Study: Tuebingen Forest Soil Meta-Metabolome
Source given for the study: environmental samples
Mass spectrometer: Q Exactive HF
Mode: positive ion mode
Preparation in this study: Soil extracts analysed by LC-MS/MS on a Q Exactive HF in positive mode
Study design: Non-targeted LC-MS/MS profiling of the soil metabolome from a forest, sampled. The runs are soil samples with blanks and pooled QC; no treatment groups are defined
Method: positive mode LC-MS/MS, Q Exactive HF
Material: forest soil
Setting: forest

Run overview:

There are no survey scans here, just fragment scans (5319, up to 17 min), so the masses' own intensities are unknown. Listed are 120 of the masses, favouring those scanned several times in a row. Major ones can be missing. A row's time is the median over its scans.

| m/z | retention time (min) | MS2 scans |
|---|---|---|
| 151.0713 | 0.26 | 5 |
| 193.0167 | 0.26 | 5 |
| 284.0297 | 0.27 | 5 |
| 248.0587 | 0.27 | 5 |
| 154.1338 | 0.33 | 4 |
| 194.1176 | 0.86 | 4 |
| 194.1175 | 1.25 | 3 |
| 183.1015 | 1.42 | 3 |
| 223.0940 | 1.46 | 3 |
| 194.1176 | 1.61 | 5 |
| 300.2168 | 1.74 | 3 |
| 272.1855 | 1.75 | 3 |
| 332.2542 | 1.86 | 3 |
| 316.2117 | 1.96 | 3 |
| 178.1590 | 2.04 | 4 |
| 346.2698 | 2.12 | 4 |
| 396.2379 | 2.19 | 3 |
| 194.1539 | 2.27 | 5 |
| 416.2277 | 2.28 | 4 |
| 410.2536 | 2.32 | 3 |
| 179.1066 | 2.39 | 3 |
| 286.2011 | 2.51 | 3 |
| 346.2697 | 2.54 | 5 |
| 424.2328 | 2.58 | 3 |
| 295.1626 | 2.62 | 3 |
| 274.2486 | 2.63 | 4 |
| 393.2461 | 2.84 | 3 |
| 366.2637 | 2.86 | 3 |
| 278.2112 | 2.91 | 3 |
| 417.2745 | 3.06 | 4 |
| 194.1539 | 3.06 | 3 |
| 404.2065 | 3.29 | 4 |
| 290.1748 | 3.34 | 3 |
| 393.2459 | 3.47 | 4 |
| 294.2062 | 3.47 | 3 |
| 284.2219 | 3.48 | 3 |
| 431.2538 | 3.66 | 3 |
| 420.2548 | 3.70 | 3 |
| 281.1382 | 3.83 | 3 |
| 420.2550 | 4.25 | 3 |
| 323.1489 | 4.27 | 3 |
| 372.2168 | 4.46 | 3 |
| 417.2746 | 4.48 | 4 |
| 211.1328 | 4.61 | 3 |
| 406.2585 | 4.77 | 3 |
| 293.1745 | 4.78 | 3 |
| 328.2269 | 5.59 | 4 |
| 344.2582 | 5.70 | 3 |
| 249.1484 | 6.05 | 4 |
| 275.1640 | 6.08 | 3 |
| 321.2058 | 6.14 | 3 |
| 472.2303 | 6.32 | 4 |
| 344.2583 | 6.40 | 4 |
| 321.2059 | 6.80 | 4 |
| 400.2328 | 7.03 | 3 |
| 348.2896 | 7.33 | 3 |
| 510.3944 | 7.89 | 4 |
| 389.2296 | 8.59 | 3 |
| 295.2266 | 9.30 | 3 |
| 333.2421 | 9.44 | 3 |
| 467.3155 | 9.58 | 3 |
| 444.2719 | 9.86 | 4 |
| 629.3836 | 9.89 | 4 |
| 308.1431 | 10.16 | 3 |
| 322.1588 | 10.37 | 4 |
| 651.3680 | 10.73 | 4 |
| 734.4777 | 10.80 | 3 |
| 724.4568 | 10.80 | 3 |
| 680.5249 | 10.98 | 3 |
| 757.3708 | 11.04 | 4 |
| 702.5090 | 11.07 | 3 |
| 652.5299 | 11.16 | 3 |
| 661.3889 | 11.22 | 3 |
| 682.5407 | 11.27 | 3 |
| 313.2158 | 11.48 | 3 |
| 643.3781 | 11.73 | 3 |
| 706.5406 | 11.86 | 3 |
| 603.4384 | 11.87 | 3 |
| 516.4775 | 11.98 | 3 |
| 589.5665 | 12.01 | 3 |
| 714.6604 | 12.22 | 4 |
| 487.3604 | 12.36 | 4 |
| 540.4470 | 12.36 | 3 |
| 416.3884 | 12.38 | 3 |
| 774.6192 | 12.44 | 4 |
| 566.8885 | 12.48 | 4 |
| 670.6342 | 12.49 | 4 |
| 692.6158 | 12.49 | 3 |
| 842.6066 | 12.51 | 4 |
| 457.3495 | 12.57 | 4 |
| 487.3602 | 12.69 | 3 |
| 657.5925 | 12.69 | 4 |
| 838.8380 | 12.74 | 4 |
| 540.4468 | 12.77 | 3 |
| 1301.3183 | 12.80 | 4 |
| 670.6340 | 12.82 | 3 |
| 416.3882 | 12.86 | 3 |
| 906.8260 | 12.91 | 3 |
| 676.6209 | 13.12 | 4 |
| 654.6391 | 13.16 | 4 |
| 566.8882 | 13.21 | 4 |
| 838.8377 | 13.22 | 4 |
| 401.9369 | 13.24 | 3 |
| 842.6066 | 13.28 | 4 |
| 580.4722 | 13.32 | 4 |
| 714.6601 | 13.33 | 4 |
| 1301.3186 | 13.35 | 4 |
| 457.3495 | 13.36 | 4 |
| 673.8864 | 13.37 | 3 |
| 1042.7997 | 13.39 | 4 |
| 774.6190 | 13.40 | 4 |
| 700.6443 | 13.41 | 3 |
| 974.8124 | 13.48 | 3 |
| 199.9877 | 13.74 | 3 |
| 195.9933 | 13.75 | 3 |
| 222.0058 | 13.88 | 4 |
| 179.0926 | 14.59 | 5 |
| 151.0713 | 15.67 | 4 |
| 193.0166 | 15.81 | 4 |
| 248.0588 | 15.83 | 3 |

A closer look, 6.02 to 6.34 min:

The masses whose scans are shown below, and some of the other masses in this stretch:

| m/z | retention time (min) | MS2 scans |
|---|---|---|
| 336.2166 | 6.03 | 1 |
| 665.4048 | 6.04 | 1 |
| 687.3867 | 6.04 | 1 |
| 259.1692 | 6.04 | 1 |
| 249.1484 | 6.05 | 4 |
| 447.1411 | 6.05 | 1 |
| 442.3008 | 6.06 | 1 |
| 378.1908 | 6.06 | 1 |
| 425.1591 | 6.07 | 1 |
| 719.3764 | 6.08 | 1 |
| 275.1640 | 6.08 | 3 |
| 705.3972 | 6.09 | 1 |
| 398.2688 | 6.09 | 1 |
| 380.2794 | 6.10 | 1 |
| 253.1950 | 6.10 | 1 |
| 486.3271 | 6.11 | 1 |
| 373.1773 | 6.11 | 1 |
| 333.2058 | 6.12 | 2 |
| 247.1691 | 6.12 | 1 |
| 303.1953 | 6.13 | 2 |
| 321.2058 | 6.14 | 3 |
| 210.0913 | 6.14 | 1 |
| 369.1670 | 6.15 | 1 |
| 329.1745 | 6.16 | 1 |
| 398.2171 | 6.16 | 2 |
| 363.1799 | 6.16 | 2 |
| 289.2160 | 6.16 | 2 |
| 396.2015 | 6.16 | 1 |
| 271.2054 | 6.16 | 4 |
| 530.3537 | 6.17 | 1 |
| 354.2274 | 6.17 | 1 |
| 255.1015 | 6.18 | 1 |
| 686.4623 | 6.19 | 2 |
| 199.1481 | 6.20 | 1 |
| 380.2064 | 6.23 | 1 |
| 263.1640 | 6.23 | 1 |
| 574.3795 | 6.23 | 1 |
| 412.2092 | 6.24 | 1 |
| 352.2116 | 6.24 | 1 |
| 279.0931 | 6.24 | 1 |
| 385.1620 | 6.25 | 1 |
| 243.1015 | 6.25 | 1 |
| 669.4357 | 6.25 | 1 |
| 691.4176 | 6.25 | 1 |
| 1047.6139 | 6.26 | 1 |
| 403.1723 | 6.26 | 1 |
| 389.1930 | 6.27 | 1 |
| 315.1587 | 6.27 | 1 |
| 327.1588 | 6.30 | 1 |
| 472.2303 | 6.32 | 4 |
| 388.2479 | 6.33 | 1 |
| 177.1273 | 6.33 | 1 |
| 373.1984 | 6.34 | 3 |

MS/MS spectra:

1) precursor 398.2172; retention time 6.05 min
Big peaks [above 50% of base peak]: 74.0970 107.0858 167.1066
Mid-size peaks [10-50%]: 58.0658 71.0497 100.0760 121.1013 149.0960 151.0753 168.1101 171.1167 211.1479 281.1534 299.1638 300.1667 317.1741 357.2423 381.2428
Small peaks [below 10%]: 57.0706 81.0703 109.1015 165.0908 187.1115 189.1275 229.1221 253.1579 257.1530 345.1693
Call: The ion is C20H32NO7+.
Peak assignments: 345.1693 = C20H25O5+ (2 H2O + NH3 lost) | 299.1638 = C19H23O3+ | 281.1534 = C19H21O2+ | 257.1530 = C17H21O2+ | 211.1479 = C16H19+ | 189.1275 = C13H17O+ | 187.1115 = C13H15O+ | 171.1167 = C13H15+ | 167.1066 = C10H15O2+ | 165.0908 = C10H13O2+ | 151.0753 = C9H11O2+ | 109.1015 = C8H13+ | 107.0858 = C8H11+ | 81.0703 = C6H9+ | 71.0497 = C4H7O+ | 57.0706 = C4H9+

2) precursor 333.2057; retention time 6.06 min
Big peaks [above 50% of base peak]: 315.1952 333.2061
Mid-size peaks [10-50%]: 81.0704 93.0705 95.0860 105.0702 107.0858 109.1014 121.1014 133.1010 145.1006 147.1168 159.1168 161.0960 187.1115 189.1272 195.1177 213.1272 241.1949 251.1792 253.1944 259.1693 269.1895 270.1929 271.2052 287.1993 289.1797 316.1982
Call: Ion C20H29O4+, likely [M+H]+ of C20H28O4; structure open.
Peak assignments: 333.2061 = C20H29O4+ precursor | 315.1952 = C20H27O3+ (H2O lost) | 289.1797 = C18H25O3+ (C2H4O lost) | 271.2052 = C19H27O+ (CH2O3 lost) | 269.1895 = C19H25O+ (CH2O2 + H2O lost) | 259.1693 = C17H23O2+ (C3H6O2 lost) | 251.1792 = C19H23+ | 241.1949 = C18H25+ (C2H4O4 lost) | 213.1272 = C15H17O+ | 189.1272 = C13H17O+ | 187.1115 = C13H15O+ | 161.0960 = C11H13O+ | 109.1014 = C8H13+ | 107.0858 = C8H11+ | 105.0702 = C8H9+ | 95.0860 = C7H11+ | 93.0705 = C7H9+ | 81.0704 = C6H9+

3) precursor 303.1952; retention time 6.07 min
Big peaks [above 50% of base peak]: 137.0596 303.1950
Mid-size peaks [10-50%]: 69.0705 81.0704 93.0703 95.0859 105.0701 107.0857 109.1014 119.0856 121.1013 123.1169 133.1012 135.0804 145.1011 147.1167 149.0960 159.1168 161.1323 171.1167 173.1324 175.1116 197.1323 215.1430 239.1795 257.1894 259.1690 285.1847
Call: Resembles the [M+H-H2O]+ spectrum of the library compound (C=C1CCC2C(C)(C(=O)O)CCCC2(C)C1CCC(=CCO)CO, m/z 319.2268); the precursor differs by -CH4. Ion formula C19H27O3+. The link is tentative.
Peak assignments: 303.1950 = C19H27O3+ precursor | 285.1847 = C19H25O2+ (H2O lost) | 239.1795 = C18H23+ (CH2O2 + H2O lost) | 197.1323 = C15H17+ | 175.1116 = C12H15O+ | 171.1167 = C13H15+ | 161.1323 = C12H17+ | 135.0804 = C9H11O+ | 119.0856 = C9H11+ | 109.1014 = C8H13+ | 107.0857 = C8H11+ | 105.0701 = C8H9+ | 95.0859 = C7H11+ | 93.0703 = C7H9+ | 81.0704 = C6H9+

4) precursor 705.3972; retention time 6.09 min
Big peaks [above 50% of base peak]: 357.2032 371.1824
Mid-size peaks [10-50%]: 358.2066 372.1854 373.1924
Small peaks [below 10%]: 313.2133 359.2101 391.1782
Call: Tentative composition C40H58NaO9+.
Peak assignments: 371.1824 = C20H28NaO5+ | 357.2032 = C20H30NaO4+ | 313.2133 = C19H30NaO2+

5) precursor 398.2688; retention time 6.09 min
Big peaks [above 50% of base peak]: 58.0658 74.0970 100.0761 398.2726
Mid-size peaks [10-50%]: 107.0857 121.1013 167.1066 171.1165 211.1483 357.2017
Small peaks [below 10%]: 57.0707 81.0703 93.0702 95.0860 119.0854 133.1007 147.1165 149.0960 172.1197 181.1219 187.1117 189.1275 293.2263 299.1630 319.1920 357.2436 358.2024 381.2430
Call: By mass alone: 107.0857 C8H11+, 100.0761 C5H10NO+, 81.0703 C6H9+, 74.0970 C4H12N+.

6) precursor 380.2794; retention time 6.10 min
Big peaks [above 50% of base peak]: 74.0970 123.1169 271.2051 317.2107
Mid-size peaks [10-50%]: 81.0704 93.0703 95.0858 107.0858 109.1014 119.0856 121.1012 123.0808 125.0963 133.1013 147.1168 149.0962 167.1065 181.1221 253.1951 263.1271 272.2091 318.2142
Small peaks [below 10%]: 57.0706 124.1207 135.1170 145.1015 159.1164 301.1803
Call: The ion is C22H38NO4+.
Peak assignments: 317.2107 = C20H29O3+ | 271.2051 = C19H27O+ | 253.1951 = C19H25+ | 181.1221 = C11H17O2+ | 167.1065 = C10H15O2+ | 125.0963 = C8H13O+ | 123.0808 = C8H11O+ | 119.0856 = C9H11+ | 109.1014 = C8H13+ | 107.0858 = C8H11+ | 95.0858 = C7H11+ | 93.0703 = C7H9+ | 81.0704 = C6H9+ | 57.0706 = C4H9+

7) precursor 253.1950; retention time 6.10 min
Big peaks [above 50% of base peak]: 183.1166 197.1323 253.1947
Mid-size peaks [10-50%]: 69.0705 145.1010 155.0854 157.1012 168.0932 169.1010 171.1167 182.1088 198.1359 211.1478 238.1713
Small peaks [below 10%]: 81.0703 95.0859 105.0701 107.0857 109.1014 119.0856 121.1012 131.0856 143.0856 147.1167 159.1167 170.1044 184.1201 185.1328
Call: The ion is C19H25+.
Peak assignments: 253.1947 = C19H25+ precursor | 238.1713 = C18H22+• | 211.1478 = C16H19+ (C3H6 lost) | 197.1323 = C15H17+ (C4H8 lost) | 185.1328 = C14H17+ (C5H8 lost) | 183.1166 = C14H15+ (C5H10 lost) | 182.1088 = C14H14+• | 171.1167 = C13H15+ (C6H10 lost) | 169.1010 = C13H13+ (C6H12 lost) | 168.0932 = C13H12+• | 157.1012 = C12H13+ (C7H12 lost) | 155.0854 = C12H11+ (C7H14 lost) | 143.0856 = C11H11+ | 119.0856 = C9H11+ | 109.1014 = C8H13+ | 107.0857 = C8H11+ | 105.0701 = C8H9+ | 95.0859 = C7H11+ | 81.0703 = C6H9+ | 69.0705 = C5H9+

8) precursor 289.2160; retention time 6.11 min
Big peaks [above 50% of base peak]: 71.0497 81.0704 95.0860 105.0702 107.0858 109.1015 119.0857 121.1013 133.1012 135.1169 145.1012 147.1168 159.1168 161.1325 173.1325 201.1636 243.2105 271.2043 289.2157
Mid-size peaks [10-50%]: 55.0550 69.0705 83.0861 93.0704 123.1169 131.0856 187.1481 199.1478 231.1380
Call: The ion is C19H29O2+.
Peak assignments: 289.2157 = C19H29O2+ precursor | 243.2105 = C18H27+ (CH2O2 lost) | 231.1380 = C15H19O2+ (C4H10 lost) | 201.1636 = C15H21+ (C4H8O2 lost) | 199.1478 = C15H19+ (C4H10O2 lost) | 187.1481 = C14H19+ | 161.1325 = C12H17+ | 119.0857 = C9H11+ | 109.1015 = C8H13+ | 107.0858 = C8H11+ | 105.0702 = C8H9+ | 95.0860 = C7H11+ | 93.0704 = C7H9+ | 83.0861 = C6H11+ | 81.0704 = C6H9+ | 71.0497 = C4H7O+ | 69.0705 = C5H9+ | 55.0550 = C4H7+

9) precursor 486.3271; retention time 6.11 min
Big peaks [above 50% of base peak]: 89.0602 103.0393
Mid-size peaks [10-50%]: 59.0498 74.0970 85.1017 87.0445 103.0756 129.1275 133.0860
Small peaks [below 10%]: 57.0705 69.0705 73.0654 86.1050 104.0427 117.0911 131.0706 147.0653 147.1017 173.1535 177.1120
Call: Ion C22H48NO10+, likely [M+NH4]+ of C22H44O10; structure open. Likely class: Carboxylic acids and derivatives.
Ranked candidates for C22H44O10 [M+NH4]+: CCCCCCOCCOCCOCCOCCOCCOCCOCCOCC(=O)O, p=45% | not listed, p=55%
Peak assignments: 177.1120 = C8H17O4+ | 173.1535 = C10H21O2+ | 147.0653 = C6H11O4+ | 131.0706 = C6H11O3+ | 129.1275 = C8H17O+ | 117.0911 = C6H13O2+ | 103.0756 = C5H11O2+ | 103.0393 = C4H7O3+ | 89.0602 = C4H9O2+ | 87.0445 = C4H7O2+ | 85.1017 = C6H13+ | 73.0654 = C4H9O+ | 69.0705 = C5H9+ | 59.0498 = C3H7O+ | 57.0705 = C4H9+

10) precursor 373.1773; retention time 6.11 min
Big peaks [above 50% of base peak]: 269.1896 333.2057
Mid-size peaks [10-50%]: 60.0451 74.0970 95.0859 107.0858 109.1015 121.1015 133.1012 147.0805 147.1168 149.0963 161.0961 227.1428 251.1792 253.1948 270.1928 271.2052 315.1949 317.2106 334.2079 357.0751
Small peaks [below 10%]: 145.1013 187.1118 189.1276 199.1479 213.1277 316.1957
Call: Ion C20H30KO4+, likely [M+K]+ of C20H30O4; structure open. This ion alone may not settle the call.
Peak assignments: 333.2057 = C20H29O4+ (HK lost) | 317.2106 = C20H29O3+ (HKO lost) | 271.2052 = C19H27O+ | 269.1896 = C19H25O+ | 253.1948 = C19H25+ | 251.1792 = C19H23+ | 227.1428 = C16H19O+ | 213.1277 = C15H17O+ | 199.1479 = C15H19+ | 189.1276 = C13H17O+ | 187.1118 = C13H15O+ | 161.0961 = C11H13O+ | 147.0805 = C10H11O+ | 109.1015 = C8H13+ | 107.0858 = C8H11+ | 95.0859 = C7H11+

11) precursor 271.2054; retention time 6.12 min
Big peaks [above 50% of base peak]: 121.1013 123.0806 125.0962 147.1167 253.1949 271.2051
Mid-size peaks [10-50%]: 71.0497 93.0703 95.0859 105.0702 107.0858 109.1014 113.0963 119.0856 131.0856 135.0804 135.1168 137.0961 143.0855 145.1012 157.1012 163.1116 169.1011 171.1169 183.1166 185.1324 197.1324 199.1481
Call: The ion is C19H27O+.
Peak assignments: 271.2051 = C19H27O+ precursor | 253.1949 = C19H25+ (H2O lost) | 199.1481 = C15H19+ (C4H8O lost) | 197.1324 = C15H17+ (C4H10O lost) | 185.1324 = C14H17+ (C5H10O lost) | 183.1166 = C14H15+ (C5H12O lost) | 171.1169 = C13H15+ | 169.1011 = C13H13+ | 163.1116 = C11H15O+ | 157.1012 = C12H13+ | 143.0855 = C11H11+ | 137.0961 = C9H13O+ | 135.0804 = C9H11O+ | 125.0962 = C8H13O+ | 123.0806 = C8H11O+ | 119.0856 = C9H11+ | 113.0963 = C7H13O+ | 109.1014 = C8H13+ | 107.0858 = C8H11+ | 105.0702 = C8H9+ | 95.0859 = C7H11+ | 93.0703 = C7H9+ | 71.0497 = C4H7O+

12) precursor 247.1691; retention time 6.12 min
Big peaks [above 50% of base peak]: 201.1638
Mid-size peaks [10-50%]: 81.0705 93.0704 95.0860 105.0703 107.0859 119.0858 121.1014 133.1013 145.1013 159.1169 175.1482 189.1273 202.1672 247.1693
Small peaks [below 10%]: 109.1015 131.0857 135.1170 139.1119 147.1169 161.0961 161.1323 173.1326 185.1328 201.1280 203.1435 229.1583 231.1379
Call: Ion C16H23O2+, likely [M+H]+ of C16H22O2; structure open.
Peak assignments: 247.1693 = C16H23O2+ precursor | 231.1379 = C15H19O2+ (CH4 lost) | 229.1583 = C16H21O+ (H2O lost) | 203.1435 = C14H19O+ (C2H4O lost) | 201.1638 = C15H21+ (CH2O2 lost) | 201.1280 = C14H17O+ (C2H6O lost) | 189.1273 = C13H17O+ (C3H6O lost) | 185.1328 = C14H17+ (C2H6O2 lost) | 175.1482 = C13H19+ (C3H4O2 lost) | 161.1323 = C12H17+ (C4H6O2 lost) | 161.0961 = C11H13O+ (C5H10O lost) | 139.1119 = C9H15O+ | 119.0858 = C9H11+ | 109.1015 = C8H13+ | 107.0859 = C8H11+ | 105.0703 = C8H9+ | 95.0860 = C7H11+ | 93.0704 = C7H9+ | 81.0705 = C6H9+

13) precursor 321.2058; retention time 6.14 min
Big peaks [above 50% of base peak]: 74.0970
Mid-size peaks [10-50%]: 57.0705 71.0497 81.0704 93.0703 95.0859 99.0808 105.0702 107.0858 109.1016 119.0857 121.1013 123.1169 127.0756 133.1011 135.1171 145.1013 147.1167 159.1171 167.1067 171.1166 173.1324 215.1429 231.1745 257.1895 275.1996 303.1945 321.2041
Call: Ion C19H29O4+, likely [M+H]+ of C19H28O4; structure open.
Ranked candidates for C19H28O4 [M+H]+: CC1(C(=O)O)CCCC2(C)C3CCC4(O)CC3(CCC12)CC4=O, p=10% | 3-HYDROXY-4-(SUCCIN-2-YL)-CARYOLANE delta-LACTONE, CC12CCC3C(CC3(C)C)C3(C1)OC(=O)CC(C(=O)O)C3CC2, p=3% | CC1(C(=O)O)CCCC2(C)C3CCC4CC3(CCC12)CC(=O)O4, p=3% | not listed, p=84%
Peak assignments: 321.2041 = C19H29O4+ precursor | 257.1895 = C18H25O+ (CH2O2 + H2O lost) | 231.1745 = C16H23O+ (C3H6O3 lost) | 215.1429 = C15H19O+ | 171.1166 = C13H15+ | 167.1067 = C10H15O2+ | 127.0756 = C7H11O2+ | 119.0857 = C9H11+ | 109.1016 = C8H13+ | 107.0858 = C8H11+ | 105.0702 = C8H9+ | 99.0808 = C6H11O+ | 95.0859 = C7H11+ | 93.0703 = C7H9+ | 81.0704 = C6H9+ | 71.0497 = C4H7O+ | 57.0705 = C4H9+

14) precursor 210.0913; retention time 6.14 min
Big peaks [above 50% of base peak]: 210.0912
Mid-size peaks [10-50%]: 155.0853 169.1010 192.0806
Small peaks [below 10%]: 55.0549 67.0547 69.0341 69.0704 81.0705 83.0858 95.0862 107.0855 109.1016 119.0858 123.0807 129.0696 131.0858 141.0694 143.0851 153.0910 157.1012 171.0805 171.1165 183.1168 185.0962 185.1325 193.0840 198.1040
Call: Ion C14H12NO+, likely [M+H]+ of C14H11NO; structure open.

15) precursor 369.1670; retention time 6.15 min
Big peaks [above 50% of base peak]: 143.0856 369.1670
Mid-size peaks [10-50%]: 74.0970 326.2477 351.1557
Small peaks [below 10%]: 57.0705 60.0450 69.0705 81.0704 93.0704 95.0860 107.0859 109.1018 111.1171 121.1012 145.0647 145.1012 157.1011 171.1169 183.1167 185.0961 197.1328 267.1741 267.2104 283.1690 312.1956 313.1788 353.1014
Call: Tentative composition C20H26NaO5+.

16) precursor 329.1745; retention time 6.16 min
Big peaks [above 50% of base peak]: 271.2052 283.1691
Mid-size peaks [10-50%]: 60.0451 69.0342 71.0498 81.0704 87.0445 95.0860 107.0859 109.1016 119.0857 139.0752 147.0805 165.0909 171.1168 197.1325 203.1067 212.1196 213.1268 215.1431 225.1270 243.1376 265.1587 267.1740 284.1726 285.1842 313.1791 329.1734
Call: [M+H]+ of C20H24O4; best candidate, uncertain: Crocetin, CC(C=CC=C(C)C(=O)O)=CC=CC=C(C)C=CC=C(C)C(=O)O.
Ranked candidates for C20H24O4 [M+H]+: Crocetin, CC(C=CC=C(C)C(=O)O)=CC=CC=C(C)C=CC=C(C)C(=O)O, p=66% | CC1CCC2=C(CC3CC2(C)C(=O)O3)C1(C)CC(=O)c1ccco1, p=6% | C=C1CC23CC1CCC2C12CC=C(C)C(C)(C(=O)O1)C2C3C(=O)O, p=4% | not listed, p=24%
Peak assignments: 329.1734 = C20H25O4+ precursor | 283.1691 = C19H23O2+ (CH2O2 lost) | 267.1740 = C19H23O+ (CH2O3 lost) | 265.1587 = C19H21O+ (CH2O2 + H2O lost) | 243.1376 = C16H19O2+ (C4H6O2 lost) | 225.1270 = C16H17O+ | 215.1431 = C15H19O+ | 213.1268 = C15H17O+ | 212.1196 = C15H16O+• | 203.1067 = C13H15O2+ | 197.1325 = C15H17+ | 171.1168 = C13H15+ | 165.0909 = C10H13O2+ | 147.0805 = C10H11O+ | 139.0752 = C8H11O2+ | 119.0857 = C9H11+ | 109.1016 = C8H13+ | 107.0859 = C8H11+ | 95.0860 = C7H11+ | 87.0445 = C4H7O2+ | 81.0704 = C6H9+ | 71.0498 = C4H7O+ | 69.0342 = C4H5O+

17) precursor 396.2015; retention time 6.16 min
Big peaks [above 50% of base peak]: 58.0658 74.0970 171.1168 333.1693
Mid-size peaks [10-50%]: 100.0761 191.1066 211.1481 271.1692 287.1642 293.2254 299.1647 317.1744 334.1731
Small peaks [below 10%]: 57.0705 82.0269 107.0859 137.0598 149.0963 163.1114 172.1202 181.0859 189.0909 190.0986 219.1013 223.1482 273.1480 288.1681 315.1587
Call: Tentative composition C20H30NO7+.
Peak assignments: 333.1693 = C19H25O5+ (CH5NO2 lost) | 317.1744 = C19H25O4+ (CH5NO3 lost) | 315.1587 = C19H23O4+ | 299.1647 = C19H23O3+ | 287.1642 = C18H23O3+ | 273.1480 = C17H21O3+ | 271.1692 = C18H23O2+ | 223.1482 = C17H19+ | 219.1013 = C13H15O3+ | 211.1481 = C16H19+ | 191.1066 = C12H15O2+ | 189.0909 = C12H13O2+ | 181.0859 = C10H13O3+ | 171.1168 = C13H15+ | 163.1114 = C11H15O+ | 137.0598 = C8H9O2+ | 107.0859 = C8H11+ | 57.0705 = C4H9+

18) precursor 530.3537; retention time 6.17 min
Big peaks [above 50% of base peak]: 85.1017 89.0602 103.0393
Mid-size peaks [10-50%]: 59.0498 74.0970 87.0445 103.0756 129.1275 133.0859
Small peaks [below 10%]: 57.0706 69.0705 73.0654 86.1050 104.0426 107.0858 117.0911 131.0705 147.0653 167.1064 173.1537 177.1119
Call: Ion C24H52NO11+, likely [M+NH4]+ of C24H48O11; structure open. Likely class: Carboxylic acids and derivatives.
Ranked candidates for C24H48O11 [M+NH4]+: CCCCCCOCCOCCOCCOCCOCCOCCOCCOCCOCC(=O)O, p=43% | not listed, p=57%
Peak assignments: 177.1119 = C8H17O4+ | 173.1537 = C10H21O2+ | 167.1064 = C10H15O2+ | 147.0653 = C6H11O4+ | 131.0705 = C6H11O3+ | 129.1275 = C8H17O+ | 117.0911 = C6H13O2+ | 107.0858 = C8H11+ | 103.0756 = C5H11O2+ | 103.0393 = C4H7O3+ | 89.0602 = C4H9O2+ | 87.0445 = C4H7O2+ | 85.1017 = C6H13+ | 73.0654 = C4H9O+ | 69.0705 = C5H9+ | 59.0498 = C3H7O+ | 57.0706 = C4H9+

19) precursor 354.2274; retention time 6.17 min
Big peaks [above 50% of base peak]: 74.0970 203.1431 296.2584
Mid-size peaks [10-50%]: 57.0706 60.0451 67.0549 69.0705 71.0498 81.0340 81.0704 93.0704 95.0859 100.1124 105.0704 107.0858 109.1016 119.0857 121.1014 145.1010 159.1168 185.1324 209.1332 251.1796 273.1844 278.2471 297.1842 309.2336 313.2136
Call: The ion is C19H32NO5+.
Peak assignments: 273.1844 = C18H25O2+ | 209.1332 = C16H17+ | 203.1431 = C14H19O+ | 185.1324 = C14H17+ | 119.0857 = C9H11+ | 109.1016 = C8H13+ | 107.0858 = C8H11+ | 105.0704 = C8H9+ | 95.0859 = C7H11+ | 93.0704 = C7H9+ | 81.0704 = C6H9+ | 81.0340 = C5H5O+ | 71.0498 = C4H7O+ | 69.0705 = C5H9+ | 67.0549 = C5H7+ | 57.0706 = C4H9+

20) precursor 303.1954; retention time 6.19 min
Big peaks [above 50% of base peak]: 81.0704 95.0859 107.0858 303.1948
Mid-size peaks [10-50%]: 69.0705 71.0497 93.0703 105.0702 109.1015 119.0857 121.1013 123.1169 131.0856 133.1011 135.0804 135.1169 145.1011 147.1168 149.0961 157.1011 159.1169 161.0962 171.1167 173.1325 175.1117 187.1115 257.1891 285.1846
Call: The ion is C19H27O3+.
Peak assignments: 303.1948 = C19H27O3+ precursor | 285.1846 = C19H25O2+ (H2O lost) | 187.1115 = C13H15O+ | 175.1117 = C12H15O+ | 171.1167 = C13H15+ | 161.0962 = C11H13O+ | 157.1011 = C12H13+ | 135.0804 = C9H11O+ | 119.0857 = C9H11+ | 109.1015 = C8H13+ | 107.0858 = C8H11+ | 105.0702 = C8H9+ | 95.0859 = C7H11+ | 93.0703 = C7H9+ | 81.0704 = C6H9+ | 71.0497 = C4H7O+ | 69.0705 = C5H9+

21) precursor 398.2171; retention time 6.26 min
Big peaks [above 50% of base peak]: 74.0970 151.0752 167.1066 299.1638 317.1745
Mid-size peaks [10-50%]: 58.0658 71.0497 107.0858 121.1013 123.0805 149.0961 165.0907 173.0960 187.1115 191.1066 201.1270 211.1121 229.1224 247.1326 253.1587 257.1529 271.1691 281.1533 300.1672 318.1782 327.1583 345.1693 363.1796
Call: The ion is C20H32NO7+.
Peak assignments: 345.1693 = C20H25O5+ (2 H2O + NH3 lost) | 317.1745 = C19H25O4+ | 299.1638 = C19H23O3+ | 281.1533 = C19H21O2+ | 271.1691 = C18H23O2+ | 253.1587 = C18H21O+ | 247.1326 = C15H19O3+ | 211.1121 = C15H15O+ | 201.1270 = C14H17O+ | 191.1066 = C12H15O2+ | 187.1115 = C13H15O+ | 173.0960 = C12H13O+ | 167.1066 = C10H15O2+ | 165.0907 = C10H13O2+ | 151.0752 = C9H11O2+ | 123.0805 = C8H11O+ | 107.0858 = C8H11+ | 71.0497 = C4H7O+

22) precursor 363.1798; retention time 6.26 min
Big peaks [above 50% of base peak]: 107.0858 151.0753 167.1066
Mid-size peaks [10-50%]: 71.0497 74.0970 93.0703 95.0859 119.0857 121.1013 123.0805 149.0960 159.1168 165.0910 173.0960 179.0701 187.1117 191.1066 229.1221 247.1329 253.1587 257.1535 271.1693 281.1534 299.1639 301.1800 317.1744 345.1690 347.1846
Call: The ion is C20H27O6+.
Peak assignments: 317.1744 = C19H25O4+ (CH2O2 lost) | 301.1800 = C19H25O3+ (CH2O3 lost) | 299.1639 = C19H23O3+ (CH2O2 + H2O lost) | 281.1534 = C19H21O2+ | 271.1693 = C18H23O2+ (C2H4O4 lost) | 257.1535 = C17H21O2+ | 253.1587 = C18H21O+ | 247.1329 = C15H19O3+ | 229.1221 = C15H17O2+ | 191.1066 = C12H15O2+ | 187.1117 = C13H15O+ | 179.0701 = C10H11O3+ | 173.0960 = C12H13O+ | 167.1066 = C10H15O2+ | 165.0910 = C10H13O2+ | 151.0753 = C9H11O2+ | 123.0805 = C8H11O+ | 119.0857 = C9H11+ | 107.0858 = C8H11+ | 95.0859 = C7H11+ | 93.0703 = C7H9+ | 71.0497 = C4H7O+

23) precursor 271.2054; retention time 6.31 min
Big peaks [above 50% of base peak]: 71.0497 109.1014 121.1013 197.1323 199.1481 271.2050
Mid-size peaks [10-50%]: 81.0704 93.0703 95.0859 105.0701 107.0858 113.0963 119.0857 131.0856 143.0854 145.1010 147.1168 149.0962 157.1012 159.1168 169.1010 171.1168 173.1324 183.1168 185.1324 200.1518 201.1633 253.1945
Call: The ion is C19H27O+.
Peak assignments: 271.2050 = C19H27O+ precursor | 253.1945 = C19H25+ (H2O lost) | 201.1633 = C15H21+ (C4H6O lost) | 199.1481 = C15H19+ (C4H8O lost) | 197.1323 = C15H17+ (C4H10O lost) | 185.1324 = C14H17+ (C5H10O lost) | 183.1168 = C14H15+ (C5H12O lost) | 171.1168 = C13H15+ | 169.1010 = C13H13+ | 157.1012 = C12H13+ | 143.0854 = C11H11+ | 119.0857 = C9H11+ | 113.0963 = C7H13O+ | 109.1014 = C8H13+ | 107.0858 = C8H11+ | 105.0701 = C8H9+ | 95.0859 = C7H11+ | 93.0703 = C7H9+ | 81.0704 = C6H9+ | 71.0497 = C4H7O+

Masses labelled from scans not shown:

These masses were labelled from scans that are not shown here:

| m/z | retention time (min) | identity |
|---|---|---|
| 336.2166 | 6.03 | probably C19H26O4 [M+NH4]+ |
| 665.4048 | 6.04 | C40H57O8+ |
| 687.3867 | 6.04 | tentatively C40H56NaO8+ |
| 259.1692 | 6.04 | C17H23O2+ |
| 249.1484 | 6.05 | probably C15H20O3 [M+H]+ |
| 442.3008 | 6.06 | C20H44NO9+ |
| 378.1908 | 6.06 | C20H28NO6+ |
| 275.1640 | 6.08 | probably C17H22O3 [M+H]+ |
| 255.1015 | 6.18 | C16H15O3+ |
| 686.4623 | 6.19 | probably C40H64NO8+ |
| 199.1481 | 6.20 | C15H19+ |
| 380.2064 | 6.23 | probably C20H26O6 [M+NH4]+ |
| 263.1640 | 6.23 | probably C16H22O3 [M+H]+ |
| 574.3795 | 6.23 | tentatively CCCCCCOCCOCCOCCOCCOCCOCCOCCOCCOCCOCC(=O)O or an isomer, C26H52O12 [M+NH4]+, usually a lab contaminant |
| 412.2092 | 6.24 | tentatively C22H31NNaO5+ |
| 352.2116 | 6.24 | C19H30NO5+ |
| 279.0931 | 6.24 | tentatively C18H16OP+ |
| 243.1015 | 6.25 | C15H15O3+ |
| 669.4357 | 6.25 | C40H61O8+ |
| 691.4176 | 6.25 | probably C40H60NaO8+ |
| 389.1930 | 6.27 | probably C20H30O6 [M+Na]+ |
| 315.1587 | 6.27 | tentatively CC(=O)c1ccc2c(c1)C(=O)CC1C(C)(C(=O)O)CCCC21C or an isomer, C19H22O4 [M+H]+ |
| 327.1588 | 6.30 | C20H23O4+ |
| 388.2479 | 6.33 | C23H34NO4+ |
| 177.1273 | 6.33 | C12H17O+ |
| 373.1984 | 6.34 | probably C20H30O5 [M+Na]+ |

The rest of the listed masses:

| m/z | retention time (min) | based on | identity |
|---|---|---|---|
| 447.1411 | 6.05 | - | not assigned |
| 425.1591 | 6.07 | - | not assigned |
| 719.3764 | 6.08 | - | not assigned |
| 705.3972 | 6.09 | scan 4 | tentatively C40H58NaO9+ |
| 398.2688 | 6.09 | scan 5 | not assigned |
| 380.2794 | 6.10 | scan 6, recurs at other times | C22H38NO4+ (perhaps background, or a peak's tail) |
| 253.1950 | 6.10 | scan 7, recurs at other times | C19H25+ (perhaps background, or a peak's tail) |
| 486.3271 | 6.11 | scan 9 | probably C22H44O10 [M+NH4]+ |
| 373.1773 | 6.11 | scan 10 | probably C20H30O4 [M+K]+ |
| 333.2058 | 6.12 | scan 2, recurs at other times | probably C20H28O4 [M+H]+ (perhaps background, or a peak's tail) |
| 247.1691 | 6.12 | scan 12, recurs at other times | probably C16H22O2 [M+H]+ (perhaps background, or a peak's tail) |
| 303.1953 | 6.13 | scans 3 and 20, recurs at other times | C19H27O3+ (perhaps background, or a peak's tail) |
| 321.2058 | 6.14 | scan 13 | probably C19H28O4 [M+H]+ |
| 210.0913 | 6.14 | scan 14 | probably C14H11NO [M+H]+ |
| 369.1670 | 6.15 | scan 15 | tentatively C20H26NaO5+ |
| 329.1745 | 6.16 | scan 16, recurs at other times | tentatively Crocetin, C20H24O4 [M+H]+ (perhaps background, or a peak's tail) |
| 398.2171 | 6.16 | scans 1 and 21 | C20H32NO7+ |
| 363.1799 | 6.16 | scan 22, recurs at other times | C20H27O6+ (perhaps background, or a peak's tail) |
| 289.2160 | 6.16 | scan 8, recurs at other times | C19H29O2+ (perhaps background, or a peak's tail) |
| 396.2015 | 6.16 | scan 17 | tentatively C20H30NO7+ |
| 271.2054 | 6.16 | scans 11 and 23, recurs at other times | C19H27O+ (perhaps background, or a peak's tail) |
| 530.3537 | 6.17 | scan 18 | probably C24H48O11 [M+NH4]+ |
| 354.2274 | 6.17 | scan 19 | C19H32NO5+ |
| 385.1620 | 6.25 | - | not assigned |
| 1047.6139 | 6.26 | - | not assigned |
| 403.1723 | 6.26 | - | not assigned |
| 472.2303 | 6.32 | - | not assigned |